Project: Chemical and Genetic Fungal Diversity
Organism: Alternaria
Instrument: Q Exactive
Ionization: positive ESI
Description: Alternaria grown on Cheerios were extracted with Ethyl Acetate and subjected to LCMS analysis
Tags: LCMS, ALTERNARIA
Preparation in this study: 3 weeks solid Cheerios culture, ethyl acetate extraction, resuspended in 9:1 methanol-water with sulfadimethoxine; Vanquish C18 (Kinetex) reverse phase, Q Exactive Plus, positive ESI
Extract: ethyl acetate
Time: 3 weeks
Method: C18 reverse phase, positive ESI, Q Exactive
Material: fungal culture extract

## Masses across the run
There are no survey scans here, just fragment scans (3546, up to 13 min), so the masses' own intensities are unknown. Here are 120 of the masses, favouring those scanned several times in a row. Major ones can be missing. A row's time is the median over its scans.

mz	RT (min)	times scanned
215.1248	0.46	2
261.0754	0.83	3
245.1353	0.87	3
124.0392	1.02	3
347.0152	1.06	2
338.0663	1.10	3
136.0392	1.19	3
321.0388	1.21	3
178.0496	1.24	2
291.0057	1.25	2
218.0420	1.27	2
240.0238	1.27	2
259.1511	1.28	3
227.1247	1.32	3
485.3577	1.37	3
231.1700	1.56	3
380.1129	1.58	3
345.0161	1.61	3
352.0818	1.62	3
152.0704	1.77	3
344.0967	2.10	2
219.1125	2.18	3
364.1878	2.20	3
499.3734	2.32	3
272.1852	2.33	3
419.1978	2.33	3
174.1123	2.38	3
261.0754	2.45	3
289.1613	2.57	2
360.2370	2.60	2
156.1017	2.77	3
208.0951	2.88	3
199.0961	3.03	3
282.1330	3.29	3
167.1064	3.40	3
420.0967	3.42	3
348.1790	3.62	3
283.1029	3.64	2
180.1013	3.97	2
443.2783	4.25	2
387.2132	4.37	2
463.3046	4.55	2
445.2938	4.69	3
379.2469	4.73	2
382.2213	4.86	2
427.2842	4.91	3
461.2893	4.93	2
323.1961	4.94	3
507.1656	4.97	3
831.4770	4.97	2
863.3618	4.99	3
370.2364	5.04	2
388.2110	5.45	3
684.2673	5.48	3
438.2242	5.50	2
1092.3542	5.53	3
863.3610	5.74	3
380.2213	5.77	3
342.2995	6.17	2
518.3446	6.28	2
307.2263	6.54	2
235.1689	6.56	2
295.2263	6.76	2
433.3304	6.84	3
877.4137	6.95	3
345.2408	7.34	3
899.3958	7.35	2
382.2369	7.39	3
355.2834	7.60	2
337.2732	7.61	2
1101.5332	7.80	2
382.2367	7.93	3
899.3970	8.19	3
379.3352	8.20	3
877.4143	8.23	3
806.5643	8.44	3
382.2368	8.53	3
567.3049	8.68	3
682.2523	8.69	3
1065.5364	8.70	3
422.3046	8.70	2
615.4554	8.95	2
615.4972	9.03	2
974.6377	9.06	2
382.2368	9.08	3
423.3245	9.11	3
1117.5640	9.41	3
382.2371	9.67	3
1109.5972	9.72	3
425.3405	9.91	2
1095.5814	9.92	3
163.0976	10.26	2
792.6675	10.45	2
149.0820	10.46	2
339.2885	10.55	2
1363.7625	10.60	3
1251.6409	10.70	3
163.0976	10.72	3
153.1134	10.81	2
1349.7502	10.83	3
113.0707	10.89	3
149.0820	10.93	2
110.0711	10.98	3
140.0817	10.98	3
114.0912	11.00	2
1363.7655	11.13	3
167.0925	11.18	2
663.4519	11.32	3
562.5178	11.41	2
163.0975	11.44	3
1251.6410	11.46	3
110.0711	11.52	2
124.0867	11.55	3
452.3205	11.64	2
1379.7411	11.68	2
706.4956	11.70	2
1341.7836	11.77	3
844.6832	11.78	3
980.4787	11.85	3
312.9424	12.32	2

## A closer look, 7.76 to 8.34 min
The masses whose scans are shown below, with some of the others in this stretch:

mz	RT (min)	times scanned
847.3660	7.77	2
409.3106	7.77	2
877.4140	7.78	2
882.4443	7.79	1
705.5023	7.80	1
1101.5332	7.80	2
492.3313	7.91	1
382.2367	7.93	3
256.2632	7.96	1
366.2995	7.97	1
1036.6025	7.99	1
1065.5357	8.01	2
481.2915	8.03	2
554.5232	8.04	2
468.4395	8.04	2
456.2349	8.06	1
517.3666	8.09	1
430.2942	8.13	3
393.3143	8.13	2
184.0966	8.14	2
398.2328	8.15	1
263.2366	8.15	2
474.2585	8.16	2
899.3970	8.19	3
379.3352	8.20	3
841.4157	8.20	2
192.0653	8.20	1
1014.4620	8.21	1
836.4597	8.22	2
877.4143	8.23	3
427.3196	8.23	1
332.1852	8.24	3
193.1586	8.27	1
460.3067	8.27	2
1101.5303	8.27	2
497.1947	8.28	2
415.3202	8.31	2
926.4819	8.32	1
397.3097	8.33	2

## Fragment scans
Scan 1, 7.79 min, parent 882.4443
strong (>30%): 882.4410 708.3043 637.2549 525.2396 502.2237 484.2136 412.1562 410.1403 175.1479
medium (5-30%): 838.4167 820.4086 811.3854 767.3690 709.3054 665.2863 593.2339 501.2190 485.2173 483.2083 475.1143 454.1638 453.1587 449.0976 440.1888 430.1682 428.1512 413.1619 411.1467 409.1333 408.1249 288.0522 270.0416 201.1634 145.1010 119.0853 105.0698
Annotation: Small ions: 145.1010 C11H13+, 119.0853 C9H11+, 105.0698 C8H9+.

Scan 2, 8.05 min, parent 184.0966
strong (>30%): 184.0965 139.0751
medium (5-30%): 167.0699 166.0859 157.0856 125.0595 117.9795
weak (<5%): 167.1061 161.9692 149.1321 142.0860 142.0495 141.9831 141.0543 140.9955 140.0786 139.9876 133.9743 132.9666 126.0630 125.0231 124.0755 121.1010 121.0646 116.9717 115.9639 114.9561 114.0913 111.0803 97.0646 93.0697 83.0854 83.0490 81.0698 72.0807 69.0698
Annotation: Ion formula C9H14NO3+; adduct and structure open.
Annotated peaks: m/z 69.0698 C5H9+; m/z 72.0807 C4H10N+; m/z 81.0698 C6H9+; m/z 83.0490 C5H7O+; m/z 83.0854 C6H11+; m/z 93.0697 C7H9+ loss of C2H5NO3; m/z 97.0646 C6H9O+ loss of C3H5NO2; m/z 111.0803 C7H11O+ loss of C2H3NO2; m/z 114.0913 C6H12NO+ loss of C3H2O2; m/z 121.0646 C8H9O+ loss of CH5NO2; m/z 124.0755 C7H10NO+ loss of C2H4O2; m/z 125.0231 C6H5O3+ loss of C3H9N; m/z 125.0595 C7H9O2+ loss of C2H5NO; m/z 139.0751 C8H11O2+ loss of CH3NO; m/z 141.0543 C7H9O3+ loss of C2H5N; m/z 142.0495 C6H8NO3+ loss of C3H6; m/z 142.0860 C7H12NO2+ loss of C2H2O; m/z 157.0856 C8H13O3+ loss of HCN; m/z 166.0859 C9H12NO2+ loss of H2O; m/z 167.0699 C9H11O3+ loss of NH3; m/z 184.0965 precursor

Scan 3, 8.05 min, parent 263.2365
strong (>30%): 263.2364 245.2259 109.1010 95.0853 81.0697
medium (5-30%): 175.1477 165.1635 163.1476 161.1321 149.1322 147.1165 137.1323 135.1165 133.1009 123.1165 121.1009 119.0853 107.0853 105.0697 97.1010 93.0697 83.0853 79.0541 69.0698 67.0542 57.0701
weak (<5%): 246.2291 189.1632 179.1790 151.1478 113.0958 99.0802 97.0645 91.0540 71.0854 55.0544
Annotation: Ion formula C18H31O+; adduct and structure open. Likely class: Fatty Acyls.
Annotated peaks: m/z 55.0544 C4H7+; m/z 57.0701 C4H9+; m/z 67.0542 C5H7+; m/z 69.0698 C5H9+; m/z 71.0854 C5H11+; m/z 79.0541 C6H7+; m/z 81.0697 C6H9+; m/z 83.0853 C6H11+; m/z 91.0540 C7H7+; m/z 93.0697 C7H9+; m/z 95.0853 C7H11+; m/z 97.0645 C6H9O+; m/z 97.1010 C7H13+; m/z 99.0802 C6H11O+; m/z 105.0697 C8H9+; m/z 107.0853 C8H11+; m/z 109.1010 C8H13+; m/z 113.0958 C7H13O+; m/z 119.0853 C9H11+; m/z 121.1009 C9H13+; m/z 123.1165 C9H15+; m/z 133.1009 C10H13+; m/z 135.1165 C10H15+; m/z 137.1323 C10H17+; m/z 147.1165 C11H15+; m/z 149.1322 C11H17+; m/z 151.1478 C11H19+; m/z 161.1321 C12H17+; m/z 163.1476 C12H19+; m/z 165.1635 C12H21+ loss of C6H10O; m/z 175.1477 C13H19+ loss of C5H12O; m/z 179.1790 C13H23+ loss of C5H8O; m/z 189.1632 C14H21+ loss of C4H10O; m/z 245.2259 C18H29+ loss of H2O; m/z 263.2364 precursor

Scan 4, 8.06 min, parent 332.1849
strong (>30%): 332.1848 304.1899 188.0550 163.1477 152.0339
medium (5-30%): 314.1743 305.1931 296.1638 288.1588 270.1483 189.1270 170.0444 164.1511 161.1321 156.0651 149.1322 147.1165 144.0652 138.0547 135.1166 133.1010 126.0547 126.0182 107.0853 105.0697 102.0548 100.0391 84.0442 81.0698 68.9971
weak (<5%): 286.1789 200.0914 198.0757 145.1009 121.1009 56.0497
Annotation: Ion formula C19H26NO4+; adduct and structure open.
Annotated peaks: m/z 56.0497 C3H6N+; m/z 68.9971 C3HO2+; m/z 81.0698 C6H9+; m/z 84.0442 C4H6NO+; m/z 100.0391 C4H6NO2+; m/z 102.0548 C4H8NO2+; m/z 105.0697 C8H9+; m/z 107.0853 C8H11+; m/z 121.1009 C9H13+; m/z 126.0182 C5H4NO3+; m/z 126.0547 C6H8NO2+; m/z 133.1010 C10H13+; m/z 135.1166 C10H15+; m/z 138.0547 C7H8NO2+; m/z 144.0652 C6H10NO3+; m/z 145.1009 C11H13+; m/z 147.1165 C11H15+; m/z 149.1322 C11H17+; m/z 152.0339 C7H6NO3+; m/z 156.0651 C7H10NO3+; m/z 161.1321 C12H17+; m/z 163.1477 C12H19+; m/z 170.0444 C7H8NO4+; m/z 189.1270 C13H17O+; m/z 198.0757 C9H12NO4+; m/z 200.0914 C9H14NO4+; m/z 270.1483 C17H20NO2+ loss of C2H6O2; m/z 286.1789 C18H24NO2+ loss of CH2O2; m/z 288.1588 C17H22NO3+ loss of C2H4O; m/z 296.1638 C19H22NO2+ loss of 2 H2O; m/z 304.1899 C18H26NO3+ loss of CO; m/z 314.1743 C19H24NO3+ loss of H2O; m/z 332.1848 precursor

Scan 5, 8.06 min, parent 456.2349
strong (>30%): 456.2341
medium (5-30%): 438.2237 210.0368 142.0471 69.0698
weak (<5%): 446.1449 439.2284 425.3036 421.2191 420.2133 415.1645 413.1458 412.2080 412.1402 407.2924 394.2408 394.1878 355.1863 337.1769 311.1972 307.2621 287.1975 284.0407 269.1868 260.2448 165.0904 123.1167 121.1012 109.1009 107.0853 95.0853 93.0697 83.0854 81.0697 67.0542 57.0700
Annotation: C24H35NNaO6+; most likely C24H35NO6 as [M+Na]+. No structure assigned.
Annotated peaks: m/z 57.0700 C4H9+; m/z 67.0542 C5H7+; m/z 69.0698 C5H9+; m/z 81.0697 C6H9+; m/z 83.0854 C6H11+; m/z 93.0697 C7H9+; m/z 95.0853 C7H11+; m/z 107.0853 C8H11+; m/z 109.1009 C8H13+; m/z 121.1012 C9H13+; m/z 123.1167 C9H15+; m/z 142.0471 C4H9NNaO3+; m/z 165.0904 C10H13O2+; m/z 210.0368 C7H9NNaO5+; m/z 269.1868 C17H26NaO+; m/z 287.1975 C17H28NaO2+; m/z 311.1972 C19H28NaO2+; m/z 337.1769 C20H26NaO3+; m/z 355.1863 C20H28NaO4+; m/z 412.2080 C22H31NNaO5+ loss of C2H4O; m/z 438.2237 C24H33NNaO5+ loss of H2O; m/z 456.2341 precursor

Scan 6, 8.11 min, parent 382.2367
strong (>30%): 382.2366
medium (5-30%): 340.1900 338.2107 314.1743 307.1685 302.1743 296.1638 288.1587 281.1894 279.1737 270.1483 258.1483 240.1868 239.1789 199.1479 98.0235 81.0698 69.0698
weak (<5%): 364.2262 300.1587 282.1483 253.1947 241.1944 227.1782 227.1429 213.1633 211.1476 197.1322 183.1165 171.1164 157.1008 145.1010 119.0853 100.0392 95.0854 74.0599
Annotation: Ion formula C24H32NO3+; adduct and structure open.
Annotated peaks: m/z 69.0698 C5H9+; m/z 74.0599 C3H8NO+; m/z 81.0698 C6H9+; m/z 95.0854 C7H11+; m/z 98.0235 C4H4NO2+; m/z 100.0392 C4H6NO2+; m/z 119.0853 C9H11+; m/z 145.1010 C11H13+; m/z 157.1008 C12H13+; m/z 171.1164 C13H15+; m/z 183.1165 C14H15+; m/z 197.1322 C15H17+; m/z 199.1479 C15H19+; m/z 211.1476 C16H19+; m/z 213.1633 C16H21+; m/z 227.1429 C16H19O+; m/z 227.1782 C17H23+; m/z 239.1789 C18H23+; m/z 240.1868 C18H24+•; m/z 241.1944 C18H25+; m/z 253.1947 C19H25+; m/z 258.1483 C16H20NO2+; m/z 270.1483 C17H20NO2+; m/z 279.1737 C20H23O+; m/z 281.1894 C20H25O+; m/z 282.1483 C18H20NO2+; m/z 288.1587 C17H22NO3+ loss of C7H10; m/z 296.1638 C19H22NO2+ loss of C5H10O; m/z 300.1587 C18H22NO3+ loss of C6H10; m/z 302.1743 C18H24NO3+ loss of C6H8; m/z 307.1685 C21H23O2+ loss of C3H9NO; m/z 314.1743 C19H24NO3+ loss of C5H8; m/z 338.2107 C22H28NO2+ loss of C2H4O; m/z 340.1900 C21H26NO3+ loss of C3H6; m/z 364.2262 C24H30NO2+ loss of H2O; m/z 382.2366 precursor

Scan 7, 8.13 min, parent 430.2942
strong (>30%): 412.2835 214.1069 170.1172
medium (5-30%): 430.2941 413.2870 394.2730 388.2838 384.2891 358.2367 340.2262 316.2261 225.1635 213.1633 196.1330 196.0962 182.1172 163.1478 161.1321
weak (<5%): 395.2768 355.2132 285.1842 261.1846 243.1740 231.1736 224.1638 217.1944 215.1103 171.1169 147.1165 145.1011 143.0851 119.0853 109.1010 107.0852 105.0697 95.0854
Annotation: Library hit: O1C(C)C1(C)C1C=CC2CC(C)CC(C)C2C1C(=O)c1c(O)c(C(C)CC)n(C)c1O; C26H39NO4; [M+H]+.
Annotated peaks: m/z 95.0854 C7H11+; m/z 105.0697 C8H9+; m/z 107.0852 C8H11+; m/z 109.1010 C8H13+; m/z 119.0853 C9H11+; m/z 143.0851 C11H11+; m/z 145.1011 C11H13+; m/z 147.1165 C11H15+; m/z 161.1321 C12H17+; m/z 163.1478 C12H19+; m/z 170.1172 C9H16NO2+ (*c1c(O)c(C(C)CC)n(C)c1O); m/z 171.1169 C13H15+; m/z 182.1172 C10H16NO2+; m/z 196.0962 C10H14NO3+ (*C(=O)c1c(O)c(C(C)CC)n(C)c1O); m/z 196.1330 C11H18NO2+; m/z 213.1633 C16H21+; m/z 214.1069 C10H16NO4+; m/z 217.1944 C16H25+; m/z 224.1638 C13H22NO2+; m/z 225.1635 C17H21+; m/z 231.1736 C16H23O+; m/z 243.1740 C17H23O+; m/z 261.1846 C17H25O2+ (*C(=O)C1C2C(C)CC(C)CC2C=CC1C1(C)OC1C); m/z 285.1842 C19H25O2+; m/z 316.2261 C20H30NO2+; m/z 340.2262 C22H30NO2+ loss of C4H10O2; m/z 358.2367 C22H32NO3+ (*C1C=CC2CC(C)CC(C)C2C1C(=O)c1c(O)c(C(C)CC)n(C)c1O); m/z 384.2891 C25H38NO2+ loss of CH2O2; m/z 388.2838 C24H38NO3+ loss of C2H2O; m/z 394.2730 C26H36NO2+ loss of 2 H2O; m/z 412.2835 C26H38NO3+ loss of H2O; m/z 430.2941 precursor

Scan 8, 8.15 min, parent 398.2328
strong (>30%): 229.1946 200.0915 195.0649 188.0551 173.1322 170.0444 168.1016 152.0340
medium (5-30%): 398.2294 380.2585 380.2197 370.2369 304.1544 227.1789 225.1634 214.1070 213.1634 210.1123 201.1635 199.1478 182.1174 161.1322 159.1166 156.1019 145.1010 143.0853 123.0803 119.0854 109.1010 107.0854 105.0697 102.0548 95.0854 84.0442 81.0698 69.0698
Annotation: Best ion formula, uncertain: C24H32NO4+.
Candidates for C24H31NO4 [M+H]+, with the chance of each: 12% CC=CC=CC1C=CC2CC(C)C=CC2C1(C)C(O)=C1C(=O)NC(C(C)O)C1=O (in silico); 4% Altercrasin E, CC=CC1C=C2C=CC3CC(C)CCC3C2(C)C(=O)C12C(=O)NC(C(C)O)C2=O; 84% not listed
Annotated peaks: m/z 69.0698 C5H9+; m/z 81.0698 C6H9+; m/z 84.0442 C4H6NO+; m/z 95.0854 C7H11+; m/z 102.0548 C4H8NO2+; m/z 105.0697 C8H9+; m/z 107.0854 C8H11+; m/z 109.1010 C8H13+; m/z 119.0854 C9H11+; m/z 123.0803 C8H11O+; m/z 143.0853 C11H11+; m/z 145.1010 C11H13+; m/z 152.0340 C7H6NO3+; m/z 156.1019 C8H14NO2+; m/z 159.1166 C12H15+; m/z 161.1322 C12H17+; m/z 168.1016 C9H14NO2+; m/z 170.0444 C7H8NO4+; m/z 173.1322 C13H17+; m/z 182.1174 C10H16NO2+; m/z 195.0649 C10H11O4+; m/z 199.1478 C15H19+; m/z 200.0915 C9H14NO4+; m/z 201.1635 C15H21+; m/z 210.1123 C11H16NO3+; m/z 213.1634 C16H21+; m/z 214.1070 C10H16NO4+; m/z 225.1634 C17H21+; m/z 227.1789 C17H23+; m/z 229.1946 C17H25+; m/z 304.1544 C17H22NO4+ loss of C7H10; m/z 370.2369 C23H32NO3+ loss of CO; m/z 398.2294 precursor

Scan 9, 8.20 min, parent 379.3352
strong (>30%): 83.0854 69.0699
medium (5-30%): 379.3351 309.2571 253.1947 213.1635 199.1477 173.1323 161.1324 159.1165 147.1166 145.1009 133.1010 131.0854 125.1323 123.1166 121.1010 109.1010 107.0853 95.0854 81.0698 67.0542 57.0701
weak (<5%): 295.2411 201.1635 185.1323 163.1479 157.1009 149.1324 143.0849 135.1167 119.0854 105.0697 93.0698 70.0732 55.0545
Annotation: Ion formula C28H43+; adduct and structure open. Likely class: Steroids and steroid derivatives.
Candidates, with the chance of each: 26% Ergosterol, CC(C)C(C)C=CC(C)C1CCC2C3=CC=C4CC(O)CCC4(C)C3CCC21C as [M+H-H2O]+; 8% CC(C)C(C)C=CC(C)C1CCC2C3C(O)C=C4CC(O)CCC4(C)C3CCC12C as [M+H-2H2O]+; 4% CC1=C(C=CC2=CCCC3(C)C2CCC3C(C)C=CC(C)C(C)C)CC(O)CC1 as [M+H-H2O]+; 3% ergosta-7,22-diene-3beta,6beta-diol, CC(C)C(C)C=CC(C)C1CCC2C3=CC(O)C4CC(O)CCC4(C)C3CCC21C as [M+H-2H2O]+; 59% not listed
Annotated peaks: m/z 55.0545 C4H7+; m/z 57.0701 C4H9+; m/z 67.0542 C5H7+; m/z 69.0699 C5H9+; m/z 81.0698 C6H9+; m/z 83.0854 C6H11+; m/z 93.0698 C7H9+; m/z 95.0854 C7H11+; m/z 105.0697 C8H9+; m/z 107.0853 C8H11+; m/z 109.1010 C8H13+; m/z 121.1010 C9H13+; m/z 123.1166 C9H15+; m/z 125.1323 C9H17+; m/z 131.0854 C10H11+; m/z 133.1010 C10H13+; m/z 135.1167 C10H15+; m/z 145.1009 C11H13+; m/z 147.1166 C11H15+; m/z 149.1324 C11H17+; m/z 157.1009 C12H13+; m/z 159.1165 C12H15+; m/z 161.1324 C12H17+; m/z 173.1323 C13H17+; m/z 185.1323 C14H17+; m/z 199.1477 C15H19+; m/z 213.1635 C16H21+; m/z 253.1947 C19H25+; m/z 295.2411 C22H31+ loss of C6H12; m/z 309.2571 C23H33+ loss of C5H10; m/z 379.3351 precursor

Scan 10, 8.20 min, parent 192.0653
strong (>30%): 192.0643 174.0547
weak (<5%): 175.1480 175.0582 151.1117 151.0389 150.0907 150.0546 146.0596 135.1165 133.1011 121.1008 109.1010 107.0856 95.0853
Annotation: Ion formula C10H10NO3+; adduct and structure open.
Annotated peaks: m/z 174.0547 C10H8NO2+ loss of H2O; m/z 192.0643 precursor

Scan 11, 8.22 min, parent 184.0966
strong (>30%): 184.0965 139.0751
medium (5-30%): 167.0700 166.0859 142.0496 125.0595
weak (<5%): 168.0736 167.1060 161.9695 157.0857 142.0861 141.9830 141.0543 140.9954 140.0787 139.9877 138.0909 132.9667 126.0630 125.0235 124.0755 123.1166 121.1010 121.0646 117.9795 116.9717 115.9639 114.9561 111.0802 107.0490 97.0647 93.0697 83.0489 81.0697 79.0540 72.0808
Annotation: C9H14NO3+; most likely C9H13NO3 as [M+H]+. No structure assigned.
Candidates for C9H13NO3 [M+H]+, with the chance of each: 15% 3-Aipta, CC(=O)C1=C(O)C(C(C)C)NC1=O; 85% not listed
Annotated peaks: m/z 72.0808 C4H10N+; m/z 81.0697 C6H9+; m/z 93.0697 C7H9+ loss of C2H5NO3; m/z 97.0647 C6H9O+ loss of C3H5NO2; m/z 111.0802 C7H11O+ loss of C2H3NO2; m/z 121.0646 C8H9O+ loss of CH5NO2; m/z 124.0755 C7H10NO+ loss of C2H4O2; m/z 125.0595 C7H9O2+ loss of C2H5NO; m/z 139.0751 C8H11O2+ loss of CH3NO; m/z 141.0543 C7H9O3+ loss of C2H5N; m/z 142.0496 C6H8NO3+ loss of C3H6; m/z 142.0861 C7H12NO2+ loss of C2H2O; m/z 157.0857 C8H13O3+ loss of HCN; m/z 166.0859 C9H12NO2+ loss of H2O; m/z 167.0700 C9H11O3+ loss of NH3; m/z 184.0965 precursor

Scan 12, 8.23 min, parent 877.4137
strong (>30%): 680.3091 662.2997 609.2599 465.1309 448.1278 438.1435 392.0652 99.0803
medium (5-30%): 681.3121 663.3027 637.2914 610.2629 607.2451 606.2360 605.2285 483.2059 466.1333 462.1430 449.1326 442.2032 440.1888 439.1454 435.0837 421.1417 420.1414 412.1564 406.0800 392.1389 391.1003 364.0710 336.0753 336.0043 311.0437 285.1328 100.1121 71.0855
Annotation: Small ions: 100.1121 C6H14N+, 99.0803 C6H11O+, 71.0855 C5H11+.

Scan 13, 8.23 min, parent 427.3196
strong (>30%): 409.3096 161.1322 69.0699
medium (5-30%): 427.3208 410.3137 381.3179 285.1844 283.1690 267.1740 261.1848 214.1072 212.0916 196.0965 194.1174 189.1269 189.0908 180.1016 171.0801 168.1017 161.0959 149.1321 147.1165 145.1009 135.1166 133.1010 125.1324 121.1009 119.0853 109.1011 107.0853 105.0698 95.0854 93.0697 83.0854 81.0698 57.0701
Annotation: Ion formula C28H43O3+; adduct and structure open. Likely class: Steroids and steroid derivatives.
Annotated peaks: m/z 57.0701 C4H9+; m/z 69.0699 C5H9+; m/z 81.0698 C6H9+; m/z 83.0854 C6H11+; m/z 93.0697 C7H9+; m/z 95.0854 C7H11+; m/z 105.0698 C8H9+; m/z 107.0853 C8H11+; m/z 109.1011 C8H13+; m/z 119.0853 C9H11+; m/z 121.1009 C9H13+; m/z 125.1324 C9H17+; m/z 133.1010 C10H13+; m/z 135.1166 C10H15+; m/z 145.1009 C11H13+; m/z 147.1165 C11H15+; m/z 149.1321 C11H17+; m/z 161.0959 C11H13O+; m/z 161.1322 C12H17+; m/z 171.0801 C12H11O+; m/z 189.0908 C12H13O2+; m/z 189.1269 C13H17O+; m/z 261.1848 C17H25O2+; m/z 267.1740 C19H23O+; m/z 283.1690 C19H23O2+; m/z 285.1844 C19H25O2+; m/z 409.3096 C28H41O2+ loss of H2O; m/z 427.3208 precursor

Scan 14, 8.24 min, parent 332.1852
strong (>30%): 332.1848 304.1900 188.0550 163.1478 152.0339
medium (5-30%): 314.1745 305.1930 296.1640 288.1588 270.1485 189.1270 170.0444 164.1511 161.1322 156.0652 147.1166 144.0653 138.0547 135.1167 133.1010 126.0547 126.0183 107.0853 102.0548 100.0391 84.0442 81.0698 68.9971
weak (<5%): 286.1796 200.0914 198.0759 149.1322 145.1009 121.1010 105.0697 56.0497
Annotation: Ion formula C19H26NO4+; adduct and structure open.
Annotated peaks: m/z 56.0497 C3H6N+; m/z 68.9971 C3HO2+; m/z 81.0698 C6H9+; m/z 84.0442 C4H6NO+; m/z 100.0391 C4H6NO2+; m/z 102.0548 C4H8NO2+; m/z 105.0697 C8H9+; m/z 107.0853 C8H11+; m/z 121.1010 C9H13+; m/z 126.0183 C5H4NO3+; m/z 126.0547 C6H8NO2+; m/z 133.1010 C10H13+; m/z 135.1167 C10H15+; m/z 138.0547 C7H8NO2+; m/z 144.0653 C6H10NO3+; m/z 147.1166 C11H15+; m/z 149.1322 C11H17+; m/z 152.0339 C7H6NO3+; m/z 156.0652 C7H10NO3+; m/z 161.1322 C12H17+; m/z 163.1478 C12H19+; m/z 170.0444 C7H8NO4+; m/z 189.1270 C13H17O+; m/z 198.0759 C9H12NO4+; m/z 200.0914 C9H14NO4+; m/z 270.1485 C17H20NO2+ loss of C2H6O2; m/z 286.1796 C18H24NO2+ loss of CH2O2; m/z 288.1588 C17H22NO3+ loss of C2H4O; m/z 296.1640 C19H22NO2+ loss of 2 H2O; m/z 304.1900 C18H26NO3+ loss of CO; m/z 314.1745 C19H24NO3+ loss of H2O; m/z 332.1848 precursor

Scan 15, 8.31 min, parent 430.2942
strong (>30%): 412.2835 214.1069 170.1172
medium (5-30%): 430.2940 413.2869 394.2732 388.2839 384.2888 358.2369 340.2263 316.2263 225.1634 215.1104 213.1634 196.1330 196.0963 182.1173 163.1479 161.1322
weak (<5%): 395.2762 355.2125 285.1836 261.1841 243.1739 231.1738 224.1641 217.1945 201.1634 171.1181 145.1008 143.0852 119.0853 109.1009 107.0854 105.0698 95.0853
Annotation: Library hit: CCC(C)c1c(O)c(C(=O)C2C3C(C)CC(C)CC3C=CC2C2(C)OC2C)c(O)n1C; C26H39NO4; [M+H]+. Stereochemistry is not determined.
Annotated peaks: m/z 95.0853 C7H11+; m/z 105.0698 C8H9+; m/z 107.0854 C8H11+; m/z 109.1009 C8H13+; m/z 119.0853 C9H11+; m/z 143.0852 C11H11+; m/z 145.1008 C11H13+; m/z 161.1322 C12H17+; m/z 163.1479 C12H19+; m/z 170.1172 C9H16NO2+ (*c1c(O)c(C(C)CC)n(C)c1O); m/z 182.1173 C10H16NO2+; m/z 196.0963 C10H14NO3+ (*C(=O)c1c(O)c(C(C)CC)n(C)c1O); m/z 196.1330 C11H18NO2+; m/z 201.1634 C15H21+; m/z 213.1634 C16H21+; m/z 214.1069 C10H16NO4+; m/z 217.1945 C16H25+; m/z 224.1641 C13H22NO2+; m/z 225.1634 C17H21+; m/z 231.1738 C16H23O+; m/z 243.1739 C17H23O+; m/z 261.1841 C17H25O2+ (*C(=O)C1C2C(C)CC(C)CC2C=CC1C1(C)OC1C); m/z 285.1836 C19H25O2+; m/z 316.2263 C20H30NO2+; m/z 340.2263 C22H30NO2+ loss of C4H10O2; m/z 358.2369 C22H32NO3+ (*C1C=CC2CC(C)CC(C)C2C1C(=O)c1c(O)c(C(C)CC)n(C)c1O); m/z 384.2888 C25H38NO2+ loss of CH2O2; m/z 388.2839 C24H38NO3+ loss of C2H2O; m/z 394.2732 C26H36NO2+ loss of 2 H2O; m/z 412.2835 C26H38NO3+ loss of H2O; m/z 430.2940 precursor

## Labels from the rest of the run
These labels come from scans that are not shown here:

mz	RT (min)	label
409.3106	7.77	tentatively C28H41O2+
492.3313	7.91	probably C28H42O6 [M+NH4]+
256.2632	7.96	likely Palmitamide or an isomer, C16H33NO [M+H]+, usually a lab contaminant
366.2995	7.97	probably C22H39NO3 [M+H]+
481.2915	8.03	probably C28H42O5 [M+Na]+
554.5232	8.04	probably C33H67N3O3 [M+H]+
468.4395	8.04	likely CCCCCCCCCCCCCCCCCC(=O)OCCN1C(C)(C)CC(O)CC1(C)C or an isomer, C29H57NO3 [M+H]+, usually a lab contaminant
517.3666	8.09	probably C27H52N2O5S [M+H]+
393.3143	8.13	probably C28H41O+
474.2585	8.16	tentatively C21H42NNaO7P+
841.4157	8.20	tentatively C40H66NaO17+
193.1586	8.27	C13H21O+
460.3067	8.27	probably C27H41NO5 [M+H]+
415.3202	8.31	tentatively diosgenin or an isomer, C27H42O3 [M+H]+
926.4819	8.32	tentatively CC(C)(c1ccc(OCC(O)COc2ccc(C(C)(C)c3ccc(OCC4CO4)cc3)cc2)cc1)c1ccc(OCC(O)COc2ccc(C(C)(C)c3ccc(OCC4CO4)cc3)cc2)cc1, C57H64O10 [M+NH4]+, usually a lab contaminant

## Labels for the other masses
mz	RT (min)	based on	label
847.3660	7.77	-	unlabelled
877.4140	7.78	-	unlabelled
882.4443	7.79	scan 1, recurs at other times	unlabelled (perhaps background, or a peak's tail)
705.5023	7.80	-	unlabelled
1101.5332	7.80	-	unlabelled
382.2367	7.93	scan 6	C24H32NO3+
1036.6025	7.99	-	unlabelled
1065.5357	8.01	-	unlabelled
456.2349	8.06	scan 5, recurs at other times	probably C24H35NO6 [M+Na]+ (perhaps background, or a peak's tail)
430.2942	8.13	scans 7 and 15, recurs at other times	putatively CCC(C)c1c(O)c(C(=O)C2C3C(C)CC(C)CC3C=CC2C2(C)OC2C)c(O)n1C, C26H39NO4 [M+H]+ (perhaps background, or a peak's tail)
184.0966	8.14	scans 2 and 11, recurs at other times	probably C9H13NO3 [M+H]+ (perhaps background, or a peak's tail)
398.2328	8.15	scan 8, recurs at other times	tentatively C24H32NO4+ (perhaps background, or a peak's tail)
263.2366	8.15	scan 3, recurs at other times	C18H31O+ (perhaps background, or a peak's tail)
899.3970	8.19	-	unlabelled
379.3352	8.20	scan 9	C28H43+
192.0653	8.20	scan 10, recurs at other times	C10H10NO3+ (perhaps background, or a peak's tail)
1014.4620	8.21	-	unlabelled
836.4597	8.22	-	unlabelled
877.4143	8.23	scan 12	unlabelled
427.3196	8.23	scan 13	C28H43O3+
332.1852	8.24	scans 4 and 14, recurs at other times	C19H26NO4+ (perhaps background, or a peak's tail)
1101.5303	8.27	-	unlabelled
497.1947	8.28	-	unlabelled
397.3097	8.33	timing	probably [M+H-H2O]+ of the molecule that gives 415.3202 (tentatively diosgenin or an isomer)

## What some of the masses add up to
- At 8.31 min, 2 masses probably come from one molecule, tentatively diosgenin or an isomer (C27H42O3): 415.3202 [M+H]+ and 397.3097 [M+H-H2O]+.